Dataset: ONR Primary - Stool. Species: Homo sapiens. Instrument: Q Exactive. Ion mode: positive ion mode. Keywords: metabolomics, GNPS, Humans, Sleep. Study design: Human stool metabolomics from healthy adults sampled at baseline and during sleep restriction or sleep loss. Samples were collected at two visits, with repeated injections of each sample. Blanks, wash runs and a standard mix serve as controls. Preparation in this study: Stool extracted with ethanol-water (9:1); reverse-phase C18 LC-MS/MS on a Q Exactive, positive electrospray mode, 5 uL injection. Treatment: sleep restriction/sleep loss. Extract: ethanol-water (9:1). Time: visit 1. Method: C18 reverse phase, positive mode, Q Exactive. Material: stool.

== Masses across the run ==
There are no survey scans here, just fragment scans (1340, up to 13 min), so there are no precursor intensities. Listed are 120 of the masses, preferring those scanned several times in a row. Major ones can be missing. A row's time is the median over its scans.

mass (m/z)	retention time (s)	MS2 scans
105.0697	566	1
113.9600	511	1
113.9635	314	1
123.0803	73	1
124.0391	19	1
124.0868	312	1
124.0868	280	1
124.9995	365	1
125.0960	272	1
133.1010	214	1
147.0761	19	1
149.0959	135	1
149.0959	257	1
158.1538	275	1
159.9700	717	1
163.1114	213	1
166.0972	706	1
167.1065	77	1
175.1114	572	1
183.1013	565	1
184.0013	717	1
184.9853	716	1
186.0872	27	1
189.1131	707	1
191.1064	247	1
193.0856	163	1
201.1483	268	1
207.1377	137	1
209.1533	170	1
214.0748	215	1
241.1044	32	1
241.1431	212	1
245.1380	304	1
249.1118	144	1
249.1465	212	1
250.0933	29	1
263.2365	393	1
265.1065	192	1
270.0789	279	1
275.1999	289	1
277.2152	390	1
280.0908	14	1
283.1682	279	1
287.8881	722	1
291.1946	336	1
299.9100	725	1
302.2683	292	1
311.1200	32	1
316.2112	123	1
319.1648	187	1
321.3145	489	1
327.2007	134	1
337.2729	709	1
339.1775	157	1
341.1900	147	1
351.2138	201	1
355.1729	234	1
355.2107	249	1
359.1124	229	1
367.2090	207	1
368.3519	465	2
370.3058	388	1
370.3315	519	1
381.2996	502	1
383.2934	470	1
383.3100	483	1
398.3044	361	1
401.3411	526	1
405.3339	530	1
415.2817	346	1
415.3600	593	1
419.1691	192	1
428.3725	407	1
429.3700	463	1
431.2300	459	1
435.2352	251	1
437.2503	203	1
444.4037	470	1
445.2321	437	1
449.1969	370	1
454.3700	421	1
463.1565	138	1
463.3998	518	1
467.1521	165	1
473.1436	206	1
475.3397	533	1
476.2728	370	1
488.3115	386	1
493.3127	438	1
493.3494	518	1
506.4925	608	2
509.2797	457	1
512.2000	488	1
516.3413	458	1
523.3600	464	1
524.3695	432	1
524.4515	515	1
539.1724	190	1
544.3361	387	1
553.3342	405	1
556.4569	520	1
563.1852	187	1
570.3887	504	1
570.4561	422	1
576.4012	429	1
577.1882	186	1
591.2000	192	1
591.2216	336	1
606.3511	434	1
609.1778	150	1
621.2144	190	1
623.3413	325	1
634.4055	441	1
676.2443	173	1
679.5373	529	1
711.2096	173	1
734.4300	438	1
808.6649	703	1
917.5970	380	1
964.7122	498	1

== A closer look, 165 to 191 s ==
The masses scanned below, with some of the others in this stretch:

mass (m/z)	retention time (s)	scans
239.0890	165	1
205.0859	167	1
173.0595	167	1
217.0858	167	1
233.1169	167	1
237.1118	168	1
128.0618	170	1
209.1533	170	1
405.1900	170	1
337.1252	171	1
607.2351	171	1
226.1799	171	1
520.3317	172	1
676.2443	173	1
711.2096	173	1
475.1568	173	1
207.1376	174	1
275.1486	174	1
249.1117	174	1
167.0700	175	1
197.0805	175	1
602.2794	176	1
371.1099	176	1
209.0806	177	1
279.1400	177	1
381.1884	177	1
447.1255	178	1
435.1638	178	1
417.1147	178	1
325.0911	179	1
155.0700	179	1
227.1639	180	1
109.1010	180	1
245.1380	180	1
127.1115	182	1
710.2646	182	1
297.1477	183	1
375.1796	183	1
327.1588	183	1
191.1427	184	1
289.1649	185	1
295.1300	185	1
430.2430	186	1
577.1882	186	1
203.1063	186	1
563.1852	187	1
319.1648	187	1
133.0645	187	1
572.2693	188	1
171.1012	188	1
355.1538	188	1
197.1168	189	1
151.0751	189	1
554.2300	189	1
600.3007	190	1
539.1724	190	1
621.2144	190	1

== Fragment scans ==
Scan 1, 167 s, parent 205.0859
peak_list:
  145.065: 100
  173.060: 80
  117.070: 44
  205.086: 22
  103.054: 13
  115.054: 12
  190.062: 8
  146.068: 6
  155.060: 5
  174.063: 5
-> The ion is C12H13O3+.
Annotated peaks:
  103.054: C8H7+
  115.054: C9H7+ (loss of C3H6O3)
  117.070: C9H9+ (loss of C3H4O3)
  145.065: C10H9O+ (loss of C2H4O2)
  173.060: C11H9O2+ (loss of CH4O)
  205.086: C12H13O3+ precursor

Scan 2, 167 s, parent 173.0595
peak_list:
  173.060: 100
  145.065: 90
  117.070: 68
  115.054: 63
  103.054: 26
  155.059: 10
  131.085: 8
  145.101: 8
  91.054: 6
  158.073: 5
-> The ion is C11H9O2+.
Annotated peaks:
  91.054: C7H7+ (loss of C4H2O2)
  103.054: C8H7+ (loss of C3H2O2)
  115.054: C9H7+ (loss of C2H2O2)
  117.070: C9H9+ (loss of C2O2)
  145.065: C10H9O+ (loss of CO)
  173.060: C11H9O2+ precursor

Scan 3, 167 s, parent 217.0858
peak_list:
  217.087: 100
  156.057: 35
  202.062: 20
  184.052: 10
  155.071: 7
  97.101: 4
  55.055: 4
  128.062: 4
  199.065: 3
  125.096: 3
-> The ion is C13H13O3+.
Annotated peaks:
  55.055: C4H7+
  128.062: C10H8+•
  156.057: C11H8O+•
  184.052: C12H8O2+•
  202.062: C12H10O3+•
  217.087: C13H13O3+ precursor

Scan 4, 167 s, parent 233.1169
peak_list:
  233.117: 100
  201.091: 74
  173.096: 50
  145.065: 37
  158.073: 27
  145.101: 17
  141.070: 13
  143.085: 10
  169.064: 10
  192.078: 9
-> The ion is C14H17O3+.
Annotated peaks:
  141.070: C11H9+ (loss of C3H8O3)
  143.085: C11H11+ (loss of C3H6O3)
  145.065: C10H9O+ (loss of C4H8O2)
  145.101: C11H13+ (loss of C3H4O3)
  158.073: C11H10O+•
  169.064: C12H9O+
  173.096: C12H13O+ (loss of C2H4O2)
  192.078: C11H12O3+•
  201.091: C13H13O2+ (loss of CH4O)
  233.117: C14H17O3+ precursor

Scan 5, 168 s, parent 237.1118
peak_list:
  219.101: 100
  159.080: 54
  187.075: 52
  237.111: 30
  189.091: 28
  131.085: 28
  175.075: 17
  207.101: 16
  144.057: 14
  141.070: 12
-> Ion C13H17O4+, likely [M+H]+ of C13H16O4; structure open.
Chance of each structure for C13H16O4 [M+H]+:
  COc1cc(C2OCC3COCC32)ccc1O: 0.32
  COc1cc(C23COCC2COC3)ccc1O: 0.11
  none of these: 0.57
Annotated peaks:
  131.085: C10H11+
  141.070: C11H9+
  144.057: C10H8O+•
  159.080: C11H11O+ (loss of C2H6O3)
  175.075: C11H11O2+ (loss of C2H6O2)
  187.075: C12H11O2+
  189.091: C12H13O2+ (loss of CH4O2)
  207.101: C12H15O3+ (loss of CH2O)
  219.101: C13H15O3+ (loss of H2O)
  237.111: C13H17O4+ precursor

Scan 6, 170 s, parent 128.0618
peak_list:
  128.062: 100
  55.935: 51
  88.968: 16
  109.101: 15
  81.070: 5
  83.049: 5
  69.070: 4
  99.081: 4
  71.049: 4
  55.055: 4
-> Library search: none. Formula: undetermined.

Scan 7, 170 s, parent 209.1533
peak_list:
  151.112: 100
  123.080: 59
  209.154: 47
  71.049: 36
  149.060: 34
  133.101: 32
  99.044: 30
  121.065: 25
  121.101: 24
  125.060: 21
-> The ion is C13H21O2+.
Annotated peaks:
  71.049: C4H7O+
  99.044: C5H7O2+
  121.065: C8H9O+ (loss of C5H12O)
  121.101: C9H13+ (loss of C4H8O2)
  123.080: C8H11O+ (loss of C5H10O)
  125.060: C7H9O2+ (loss of C6H12)
  133.101: C10H13+ (loss of C3H8O2)
  151.112: C10H15O+ (loss of C3H6O)
  209.154: C13H21O2+ precursor

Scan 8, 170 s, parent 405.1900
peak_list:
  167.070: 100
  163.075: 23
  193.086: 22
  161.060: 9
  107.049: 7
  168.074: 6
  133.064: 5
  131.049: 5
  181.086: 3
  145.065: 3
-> The ion is C22H29O7+.
Annotated peaks:
  107.049: C7H7O+
  131.049: C9H7O+
  133.064: C9H9O+
  161.060: C10H9O2+
  163.075: C10H11O2+
  167.070: C9H11O3+
  193.086: C11H13O3+

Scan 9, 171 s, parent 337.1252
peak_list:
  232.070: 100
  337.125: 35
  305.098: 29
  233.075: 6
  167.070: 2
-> Ion C15H22NaO7+, likely [M+Na]+ of C15H22O7; structure open.
Chance of each structure for C15H22O7 [M+Na]+:
  COc1cc(C=CCO)cc(OC)c1OC(CO)C(O)CO (in silico): 0.18
  none of these: 0.82
Annotated peaks:
  232.070: C11H13NaO4+•
  337.125: C15H22NaO7+ precursor

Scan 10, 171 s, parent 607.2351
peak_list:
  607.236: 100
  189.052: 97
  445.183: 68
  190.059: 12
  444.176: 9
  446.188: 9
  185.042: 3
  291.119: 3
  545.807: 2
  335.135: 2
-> Ion C28H40NaO13+, likely [M+Na]+ of C28H40O13; structure open. Class: Lignan glycosides.
Chance of each structure for C28H40O13 [M+Na]+:
  COc1cc(CC(CO)C(CO)Cc2cc(OC)c(OC3OC(CO)C(O)C(O)C3O)c(OC)c2)cc(OC)c1O: 0.45
  COCC(Cc1cc(OC)c(O)c(OC)c1)C(COC1OC(CO)C(O)C(O)C1O)Cc1cc(O)c(O)c(OC)c1: 0.04
  COc1cc(CC(CO)C(COC2OC(CO)C(O)C(O)C2O)Cc2cc(OC)c(O)c(OC)c2)cc(OC)c1O: 0.03
  none of these: 0.48
Annotated peaks:
  189.052: C9H10NaO3+
  445.183: C22H30NaO8+
  607.236: C28H40NaO13+ precursor

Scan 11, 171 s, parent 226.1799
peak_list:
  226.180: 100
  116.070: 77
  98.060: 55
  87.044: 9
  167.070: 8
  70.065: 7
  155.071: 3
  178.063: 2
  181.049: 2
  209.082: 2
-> The ion is C13H24NO2+.
Chance of each structure for C13H23NO2 [M+H]+:
  CC(C)(C)C1=CCN(CCCC(=O)O)CC1 (in silico): 0.13
  none of these: 0.87
Annotated peaks:
  70.065: C4H8N+
  87.044: C4H7O2+
  98.060: C5H8NO+
  116.070: C5H10NO2+
  226.180: C13H24NO2+ precursor

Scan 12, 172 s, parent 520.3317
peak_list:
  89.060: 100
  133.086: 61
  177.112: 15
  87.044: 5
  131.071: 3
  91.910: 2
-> Neutral formula C22H46O12 ([M+NH4]+); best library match undecaethylene glycol, SMILES OCCOCCOCCOCCOCCOCCOCCOCCOCCOCCOCCO. Isomers are not excluded. Class: Organic oxygen compounds / Organooxygen compounds.
Annotated peaks:
  87.044: C4H7O2+
  89.060: C4H9O2+ (*CCOCCO)
  131.071: C6H11O3+
  133.086: C6H13O3+ (*CCOCCOCCO)
  177.112: C8H17O4+ (*CCOCCOCCOCCO)

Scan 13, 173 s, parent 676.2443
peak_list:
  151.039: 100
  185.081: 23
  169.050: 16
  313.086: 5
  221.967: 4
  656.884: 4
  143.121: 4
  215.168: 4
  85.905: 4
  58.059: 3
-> Ion C29H42NO17+, likely [M+NH4]+ of C29H38O17; structure open. Class: Tannins.
Annotated peaks:
  151.039: C8H7O3+
  169.050: C8H9O4+
  185.081: C9H13O4+
  313.086: C21H13O3+

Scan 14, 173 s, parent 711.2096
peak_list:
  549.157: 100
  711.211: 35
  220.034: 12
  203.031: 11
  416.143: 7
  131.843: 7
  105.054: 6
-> Ion C30H40NaO18+, likely [M+Na]+ of C30H40O18; structure open. Class: Tannins.
Chance of each structure for C30H40O18 [M+Na]+:
  COc1cc(OC2OC(COC(=O)c3cc(OC)c(OC4OC(CO)C(O)C(O)C4O)c(OC)c3)C(O)C(O)C2O)cc(OC)c1OC (in silico): 0.13
  COc1cc(C(=O)OCC2OC(Oc3c(OC)cc(CO)cc3OC)C(O)C(O)C2O)cc(OC)c1OC1OC(CO)C(O)C(O)C1O (in silico): 0.08
  none of these: 0.79
Annotated peaks:
  105.054: C4H9O3+
  203.031: C9H8NaO4+
  220.034: C9H9NaO5+•
  549.157: C24H30NaO13+
  711.211: C30H40NaO18+ precursor

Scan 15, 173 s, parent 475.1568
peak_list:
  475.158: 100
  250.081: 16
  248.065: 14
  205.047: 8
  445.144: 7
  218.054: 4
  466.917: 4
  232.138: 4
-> Ion C22H28NaO10+, likely [M+Na]+ of C22H28O10; structure open.
Chance of each structure for C22H28O10 [M+Na]+:
  COc1cc(C(O)C(CO)Oc2c(OC)cc(C(=O)CCO)cc2OC)cc(OC)c1O (in silico): 0.11
  COc1cc(C(O)C(CO)Oc2c(OC)cc(C3OC3CO)cc2OC)cc(OC)c1O (in silico): 0.03
  none of these: 0.86
Annotated peaks:
  205.047: C9H10NaO4+
  218.054: C10H11NaO4+•
  248.065: C11H13NaO5+•
  250.081: C11H15NaO5+•
  475.158: C22H28NaO10+ precursor

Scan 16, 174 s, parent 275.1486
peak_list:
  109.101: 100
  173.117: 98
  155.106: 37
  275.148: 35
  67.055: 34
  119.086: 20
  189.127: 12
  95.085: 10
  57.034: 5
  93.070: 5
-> Tentative composition C13H23O6+.
Annotated peaks:
  57.034: C3H5O+
  67.055: C5H7+
  93.070: C7H9+
  95.085: C7H11+
  109.101: C8H13+
  119.086: C9H11+
  155.106: C9H15O2+
  173.117: C9H17O3+
  275.148: C13H23O6+ precursor

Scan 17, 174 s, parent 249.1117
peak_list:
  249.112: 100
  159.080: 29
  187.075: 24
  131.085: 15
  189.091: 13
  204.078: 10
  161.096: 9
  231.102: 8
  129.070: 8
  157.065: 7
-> The ion is C14H17O4+.
Annotated peaks:
  129.070: C10H9+
  131.085: C10H11+
  157.065: C11H9O+ (loss of C3H8O3)
  159.080: C11H11O+ (loss of C3H6O3)
  161.096: C11H13O+ (loss of C3H4O3)
  187.075: C12H11O2+ (loss of C2H6O2)
  189.091: C12H13O2+ (loss of C2H4O2)
  204.078: C12H12O3+•
  231.102: C14H15O3+ (loss of H2O)
  249.112: C14H17O4+ precursor

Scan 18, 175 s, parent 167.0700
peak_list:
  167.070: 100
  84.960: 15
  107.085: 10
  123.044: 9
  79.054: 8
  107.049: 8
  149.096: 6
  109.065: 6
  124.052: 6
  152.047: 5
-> Ion C9H11O3+, likely [M+H]+ of C9H10O3; structure open.
Annotated peaks:
  79.054: C6H7+ (loss of C3H4O3)
  107.049: C7H7O+ (loss of C2H4O2)
  109.065: C7H9O+ (loss of C2H2O2)
  123.044: C7H7O2+ (loss of C2H4O)
  124.052: C7H8O2+•
  152.047: C8H8O3+•
  167.070: C9H11O3+ precursor

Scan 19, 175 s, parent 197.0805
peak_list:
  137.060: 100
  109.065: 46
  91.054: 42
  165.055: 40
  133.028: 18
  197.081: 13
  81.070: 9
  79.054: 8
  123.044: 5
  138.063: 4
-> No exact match. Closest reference: 2,6-Dimethoxy-4-methylphenol, COc1cc(C)cc(OC)c1O ([M+H]+ 169.0859), shifted by +27.9949 (+CO). So [M+H]+ of C10H12O4. The scaffold is a hypothesis.
Annotated peaks:
  79.054: C6H7+
  81.070: C6H9+
  91.054: C7H7+
  109.065: C7H9O+ (loss of C3H4O3)
  123.044: C7H7O2+ (loss of C3H6O2)
  137.060: C8H9O2+ (loss of C2H4O2)
  165.055: C9H9O3+ (loss of CH4O)
  197.081: C10H13O4+ precursor

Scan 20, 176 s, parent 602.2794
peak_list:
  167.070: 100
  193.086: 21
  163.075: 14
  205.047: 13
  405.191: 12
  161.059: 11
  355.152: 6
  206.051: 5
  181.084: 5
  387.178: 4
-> Appears at about the same time as scan 10, and together they fit one molecule, C28H40O13, as [M+Na]+ there and [M+NH4]+ here. Tentatively COc1cc(CC(CO)C(COC2OC(CO)C(O)C(O)C2O)Cc2cc(OC)c(O)c(OC)c2)cc(OC)c1O or a related isomer (C28H40O13, [M+NH4]+). Class: Lignan glycosides.
Chance of each structure for C28H40O13 [M+NH4]+:
  COc1cc(CC(CO)C(COC2OC(CO)C(O)C(O)C2O)Cc2cc(OC)c(O)c(OC)c2)cc(OC)c1O: 0.23
  COCC(Cc1cc(OC)c(O)c(OC)c1)C(COC1OC(CO)C(O)C(O)C1O)Cc1cc(O)c(O)c(OC)c1: 0.04
  COc1cc(CC(CO)C(CO)Cc2cc(OC)c(OC3OC(CO)C(O)C(O)C3O)c(OC)c2)cc(OC)c1O: 0.03
  none of these: 0.70
Annotated peaks:
  161.059: C10H9O2+
  163.075: C10H11O2+
  167.070: C9H11O3+
  193.086: C11H13O3+
  405.191: C22H29O7+

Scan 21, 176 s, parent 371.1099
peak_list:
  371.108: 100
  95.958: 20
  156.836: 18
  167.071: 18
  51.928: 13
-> Tentative composition C18H20NaO7+. Another ion of the same compound would help confirm this.

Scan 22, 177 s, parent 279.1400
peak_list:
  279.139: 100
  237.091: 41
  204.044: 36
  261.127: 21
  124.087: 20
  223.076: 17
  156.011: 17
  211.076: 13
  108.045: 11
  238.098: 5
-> Tentative composition C19H19O2+.
Annotated peaks:
  211.076: C14H11O2+ (loss of C5H8)
  223.076: C15H11O2+ (loss of C4H8)
  237.091: C16H13O2+ (loss of C3H6)
  261.127: C19H17O+ (loss of H2O)
  279.139: C19H19O2+ precursor

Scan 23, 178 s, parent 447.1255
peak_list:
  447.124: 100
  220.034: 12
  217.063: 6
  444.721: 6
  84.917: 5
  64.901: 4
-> Tentative composition C20H24NaO10+.
Annotated peaks:
  217.063: C14H10NaO+
  220.034: C9H9NaO5+•
  447.124: C20H24NaO10+ precursor

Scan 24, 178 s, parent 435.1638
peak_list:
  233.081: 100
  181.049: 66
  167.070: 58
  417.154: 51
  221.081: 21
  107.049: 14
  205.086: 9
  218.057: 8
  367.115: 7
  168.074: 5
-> Ion C22H27O9+, likely [M+H]+ of C22H26O9; structure open. Class: Furanoid lignans.
Chance of each structure for C22H26O9 [M+H]+:
  Ciwujiatone, COc1cc(C(=O)C2COC(c3cc(OC)c(O)c(OC)c3)C2CO)cc(OC)c1O: 0.45
  COc1cc(C2OCC3C2COC3(O)c2cc(OC)c(O)c(OC)c2)cc(OC)c1O (in silico): 0.03
  none of these: 0.52
Annotated peaks:
  107.049: C7H7O+
  167.070: C9H11O3+
  181.049: C9H9O4+
  205.086: C12H13O3+
  221.081: C12H13O4+
  233.081: C13H13O4+
  417.154: C22H25O8+ (loss of H2O)

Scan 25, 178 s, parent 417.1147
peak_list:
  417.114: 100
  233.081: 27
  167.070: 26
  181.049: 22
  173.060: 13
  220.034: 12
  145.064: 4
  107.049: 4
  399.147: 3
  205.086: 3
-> Ion C19H22NaO9+, likely [M+Na]+ of C19H22O9; structure open.
Chance of each structure for C19H22O9 [M+Na]+:
  COc1cc(C(O)C(CO)Oc2c(OC)cc(C(=O)O)cc2OC)ccc1O: 0.34
  none of these: 0.66
Annotated peaks:
  107.049: C7H7O+
  145.064: C10H9O+
  167.070: C9H11O3+
  173.060: C11H9O2+
  181.049: C9H9O4+
  205.086: C12H13O3+
  220.034: C9H9NaO5+•
  233.081: C13H13O4+
  417.114: C19H22NaO9+ precursor

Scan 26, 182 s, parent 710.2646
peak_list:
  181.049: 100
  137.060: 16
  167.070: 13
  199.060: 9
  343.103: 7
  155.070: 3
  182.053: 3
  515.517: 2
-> Ion C33H44NO16+, likely [M+NH4]+ of C33H40O16; structure open. Class: Tannins.
Annotated peaks:
  137.060: C8H9O2+
  167.070: C9H11O3+
  181.049: C9H9O4+
  199.060: C9H11O5+
  343.103: C15H19O9+

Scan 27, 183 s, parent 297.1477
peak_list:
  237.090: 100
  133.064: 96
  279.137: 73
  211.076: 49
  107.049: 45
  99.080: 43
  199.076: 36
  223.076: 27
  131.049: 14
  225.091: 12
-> The ion is C19H21O3+.
Annotated peaks:
  99.080: C6H11O+
  107.049: C7H7O+
  131.049: C9H7O+
  133.064: C9H9O+
  199.076: C13H11O2+ (loss of C6H10O)
  211.076: C14H11O2+ (loss of C5H10O)
  223.076: C15H11O2+ (loss of C4H10O)
  225.091: C15H13O2+ (loss of C4H8O)
  237.090: C16H13O2+ (loss of C3H8O)
  279.137: C19H19O2+ (loss of H2O)

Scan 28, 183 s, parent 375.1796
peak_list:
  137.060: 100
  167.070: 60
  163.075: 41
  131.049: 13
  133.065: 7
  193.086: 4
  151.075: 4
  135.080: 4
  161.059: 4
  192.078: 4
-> The ion is C21H27O6+.
Chance of each structure:
  COc1cc(CC(CO)C(CO)Cc2cc(OC)c(O)c(OC)c2)ccc1O as [M+H-H2O]+: 0.18
  COc1cc(CC2COCC2Cc2cc(OC)c(O)c(OC)c2)ccc1O as [M+H]+ (in silico): 0.04
  none of these: 0.78
Annotated peaks:
  131.049: C9H7O+
  133.065: C9H9O+
  135.080: C9H11O+
  137.060: C8H9O2+
  151.075: C9H11O2+
  161.059: C10H9O2+
  163.075: C10H11O2+
  167.070: C9H11O3+
  193.086: C11H13O3+

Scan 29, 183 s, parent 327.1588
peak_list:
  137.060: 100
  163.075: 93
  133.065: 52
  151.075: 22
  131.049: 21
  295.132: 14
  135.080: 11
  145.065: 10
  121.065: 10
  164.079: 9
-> The ion is C20H23O4+.
Annotated peaks:
  121.065: C8H9O+
  131.049: C9H7O+
  133.065: C9H9O+
  135.080: C9H11O+
  137.060: C8H9O2+
  145.065: C10H9O+
  151.075: C9H11O2+
  163.075: C10H11O2+
  295.132: C19H19O3+ (loss of CH4O)

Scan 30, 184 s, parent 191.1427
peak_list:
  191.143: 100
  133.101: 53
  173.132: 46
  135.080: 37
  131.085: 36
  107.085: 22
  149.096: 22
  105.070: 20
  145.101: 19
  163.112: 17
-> The ion is C13H19O+.
Annotated peaks:
  105.070: C8H9+ (loss of C5H10O)
  107.085: C8H11+ (loss of C5H8O)
  131.085: C10H11+ (loss of C3H8O)
  133.101: C10H13+ (loss of C3H6O)
  135.080: C9H11O+ (loss of C4H8)
  145.101: C11H13+ (loss of C2H6O)
  149.096: C10H13O+ (loss of C3H6)
  163.112: C11H15O+ (loss of C2H4)
  173.132: C13H17+ (loss of H2O)
  191.143: C13H19O+ precursor

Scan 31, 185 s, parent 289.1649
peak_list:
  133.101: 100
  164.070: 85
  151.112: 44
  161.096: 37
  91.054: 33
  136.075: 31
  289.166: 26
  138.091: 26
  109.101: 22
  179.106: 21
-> Ion C14H25O6+, likely [M+H]+ of C14H24O6; structure open.
Annotated peaks:
  91.054: C7H7+
  109.101: C8H13+
  133.101: C10H13+
  151.112: C10H15O+
  161.096: C11H13O+
  179.106: C11H15O2+
  289.166: C14H25O6+ precursor

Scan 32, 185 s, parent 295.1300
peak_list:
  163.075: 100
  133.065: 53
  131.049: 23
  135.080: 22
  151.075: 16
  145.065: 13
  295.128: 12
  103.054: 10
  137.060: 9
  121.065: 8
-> Tentative composition C19H19O3+.
Annotated peaks:
  103.054: C8H7+
  121.065: C8H9O+
  131.049: C9H7O+
  133.065: C9H9O+
  135.080: C9H11O+
  137.060: C8H9O2+
  145.065: C10H9O+
  151.075: C9H11O2+
  163.075: C10H11O2+

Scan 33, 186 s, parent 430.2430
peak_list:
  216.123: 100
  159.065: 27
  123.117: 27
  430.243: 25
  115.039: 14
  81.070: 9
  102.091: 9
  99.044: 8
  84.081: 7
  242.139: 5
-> The ion is C21H36NO8+. Class: Carboxylic acids and derivatives.
Annotated peaks:
  81.070: C6H9+
  84.081: C5H10N+
  99.044: C5H7O2+
  102.091: C5H12NO+
  115.039: C5H7O3+
  123.117: C9H15+
  159.065: C7H11O4+
  216.123: C10H18NO4+
  242.139: C12H20NO4+
  430.243: C21H36NO8+ precursor

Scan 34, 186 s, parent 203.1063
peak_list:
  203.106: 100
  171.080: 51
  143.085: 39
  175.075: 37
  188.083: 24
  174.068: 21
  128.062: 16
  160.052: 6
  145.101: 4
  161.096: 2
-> The ion is C13H15O2+.
Annotated peaks:
  128.062: C10H8+•
  143.085: C11H11+ (loss of C2H4O2)
  145.101: C11H13+ (loss of C2H2O2)
  160.052: C10H8O2+•
  161.096: C11H13O+ (loss of C2H2O)
  171.080: C12H11O+ (loss of CH4O)
  174.068: C11H10O2+•
  175.075: C11H11O2+ (loss of C2H4)
  188.083: C12H12O2+•
  203.106: C13H15O2+ precursor

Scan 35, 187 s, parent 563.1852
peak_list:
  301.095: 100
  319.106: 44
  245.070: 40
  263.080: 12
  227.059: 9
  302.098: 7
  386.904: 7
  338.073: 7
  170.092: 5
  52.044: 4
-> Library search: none. Tentative formulas, best first: C22H37NaO13P+, score 0.32. Fragments with one fitting formula: 170.092 C7H12N3O2+.

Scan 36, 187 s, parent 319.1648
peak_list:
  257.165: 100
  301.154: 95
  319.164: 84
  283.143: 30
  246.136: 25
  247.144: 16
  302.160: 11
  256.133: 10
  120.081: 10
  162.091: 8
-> Ion C17H23N2O4+, likely [M+H]+ of C17H22N2O4; structure open.
Annotated peaks:
  120.081: C8H10N+
  162.091: C10H12NO+
  246.136: C14H18N2O2+•
  247.144: C14H19N2O2+ (loss of C3H4O2)
  256.133: C16H18NO2+ (loss of CH5NO2)
  257.165: C16H21N2O+ (loss of CH2O3)
  283.143: C17H19N2O2+ (loss of 2 H2O)
  301.154: C17H21N2O3+ (loss of H2O)
  319.164: C17H23N2O4+ precursor

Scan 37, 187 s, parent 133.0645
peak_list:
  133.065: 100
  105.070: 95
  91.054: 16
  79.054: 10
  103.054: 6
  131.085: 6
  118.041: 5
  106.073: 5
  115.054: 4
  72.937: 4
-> The ion is C9H9O+.
Annotated peaks:
  79.054: C6H7+ (loss of C3H2O)
  91.054: C7H7+ (loss of C2H2O)
  103.054: C8H7+ (loss of CH2O)
  105.070: C8H9+ (loss of CO)
  115.054: C9H7+ (loss of H2O)
  133.065: C9H9O+ precursor

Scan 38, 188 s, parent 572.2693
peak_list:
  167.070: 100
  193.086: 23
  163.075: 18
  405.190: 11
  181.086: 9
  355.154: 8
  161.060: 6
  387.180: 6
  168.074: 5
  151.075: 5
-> Tentatively Ssioriside, COc1cc(CC(CO)C(COC2OCC(O)C(O)C2O)Cc2cc(OC)c(O)c(OC)c2)cc(OC)c1O or a related isomer (C27H38O12, [M+NH4]+). Class: Lignan glycosides.
Annotated peaks:
  151.075: C9H11O2+
  161.060: C10H9O2+
  163.075: C10H11O2+
  167.070: C9H11O3+
  181.086: C10H13O3+
  193.086: C11H13O3+
  405.190: C22H29O7+

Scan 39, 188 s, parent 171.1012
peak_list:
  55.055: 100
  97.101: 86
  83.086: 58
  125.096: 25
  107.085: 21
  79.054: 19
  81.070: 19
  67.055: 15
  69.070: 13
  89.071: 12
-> The ion is C9H15O3+. Class: Lactones.
Annotated peaks:
  55.055: C4H7+
  67.055: C5H7+
  69.070: C5H9+
  79.054: C6H7+ (loss of C3H8O3)
  81.070: C6H9+ (loss of C3H6O3)
  83.086: C6H11+ (loss of C3H4O3)
  97.101: C7H13+ (loss of C2H2O3)
  107.085: C8H11+ (loss of CH2O2 + H2O)
  125.096: C8H13O+ (loss of CH2O2)

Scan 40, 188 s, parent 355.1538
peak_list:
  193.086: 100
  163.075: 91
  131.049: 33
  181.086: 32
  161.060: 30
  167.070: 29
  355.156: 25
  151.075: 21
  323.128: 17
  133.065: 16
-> The ion is C21H23O5+.
Annotated peaks:
  131.049: C9H7O+
  133.065: C9H9O+
  151.075: C9H11O2+
  161.060: C10H9O2+
  163.075: C10H11O2+
  167.070: C9H11O3+
  181.086: C10H13O3+
  193.086: C11H13O3+
  323.128: C20H19O4+ (loss of CH4O)
  355.156: C21H23O5+ precursor

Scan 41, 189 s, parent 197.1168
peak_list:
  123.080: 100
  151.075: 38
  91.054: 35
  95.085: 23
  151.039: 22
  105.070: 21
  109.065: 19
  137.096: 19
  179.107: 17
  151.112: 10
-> The ion is C11H17O3+.
Annotated peaks:
  91.054: C7H7+
  95.085: C7H11+
  105.070: C8H9+ (loss of C3H8O3)
  109.065: C7H9O+ (loss of C4H8O2)
  123.080: C8H11O+ (loss of C3H6O2)
  137.096: C9H13O+ (loss of C2H4O2)
  151.075: C9H11O2+ (loss of C2H6O)
  151.112: C10H15O+ (loss of CH2O2)
  179.107: C11H15O2+ (loss of H2O)

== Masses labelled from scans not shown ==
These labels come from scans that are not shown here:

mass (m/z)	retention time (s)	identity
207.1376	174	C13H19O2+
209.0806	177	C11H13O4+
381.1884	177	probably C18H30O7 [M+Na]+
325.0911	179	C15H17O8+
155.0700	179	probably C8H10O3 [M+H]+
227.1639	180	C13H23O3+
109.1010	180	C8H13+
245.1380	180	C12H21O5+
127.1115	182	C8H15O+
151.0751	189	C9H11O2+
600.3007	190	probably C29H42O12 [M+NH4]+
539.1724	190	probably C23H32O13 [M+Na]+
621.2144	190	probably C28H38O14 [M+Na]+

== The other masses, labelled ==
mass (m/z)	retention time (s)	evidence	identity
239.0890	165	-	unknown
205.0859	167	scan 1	C12H13O3+
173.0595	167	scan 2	C11H9O2+
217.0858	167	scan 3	C13H13O3+
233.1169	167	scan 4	C14H17O3+
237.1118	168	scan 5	probably C13H16O4 [M+H]+
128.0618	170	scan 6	unknown
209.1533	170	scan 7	C13H21O2+
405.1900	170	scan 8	C22H29O7+
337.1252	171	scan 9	probably C15H22O7 [M+Na]+
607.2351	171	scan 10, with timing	probably [M+Na]+ of the molecule that gives 602.2794 (C28H40O13)
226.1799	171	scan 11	C13H24NO2+
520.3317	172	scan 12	putatively undecaethylene glycol, C22H46O12 [M+NH4]+, usually a lab contaminant
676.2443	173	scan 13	probably C29H38O17 [M+NH4]+
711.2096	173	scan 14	probably C30H40O18 [M+Na]+
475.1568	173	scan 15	probably C22H28O10 [M+Na]+
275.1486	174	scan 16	tentatively C13H23O6+
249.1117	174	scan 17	C14H17O4+
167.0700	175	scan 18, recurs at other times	probably C9H10O3 [M+H]+ (perhaps background, or a peak's tail)
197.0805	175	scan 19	probably C10H12O4 [M+H]+
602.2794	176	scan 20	tentatively COc1cc(CC(CO)C(COC2OC(CO)C(O)C(O)C2O)Cc2cc(OC)c(O)c(OC)c2)cc(OC)c1O or an isomer, C28H40O13 [M+NH4]+
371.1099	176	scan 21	tentatively C18H20NaO7+
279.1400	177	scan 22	tentatively C19H19O2+
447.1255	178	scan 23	tentatively C20H24NaO10+
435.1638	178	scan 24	probably C22H26O9 [M+H]+
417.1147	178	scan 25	probably C19H22O9 [M+Na]+
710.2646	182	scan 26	probably C33H40O16 [M+NH4]+
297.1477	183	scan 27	C19H21O3+
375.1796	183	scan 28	C21H27O6+
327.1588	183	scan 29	C20H23O4+
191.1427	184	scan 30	C13H19O+
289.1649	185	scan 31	probably C14H24O6 [M+H]+
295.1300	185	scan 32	tentatively C19H19O3+
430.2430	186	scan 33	C21H36NO8+
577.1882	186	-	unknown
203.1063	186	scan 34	C13H15O2+
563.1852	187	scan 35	unknown
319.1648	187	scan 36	probably C17H22N2O4 [M+H]+
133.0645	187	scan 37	C9H9O+
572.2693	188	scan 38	tentatively Ssioriside or an isomer, C27H38O12 [M+NH4]+
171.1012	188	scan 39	C9H15O3+
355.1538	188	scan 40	C21H23O5+
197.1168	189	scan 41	C11H17O3+
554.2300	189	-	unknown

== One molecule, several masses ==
- At 176 s, 2 masses probably come from one molecule, tentatively COc1cc(CC(CO)C(COC2OC(CO)C(O)C(O)C2O)Cc2cc(OC)c(O)c(OC)c2)cc(OC)c1O or an isomer (C28H40O13): 602.2794 [M+NH4]+ and 607.2351 [M+Na]+.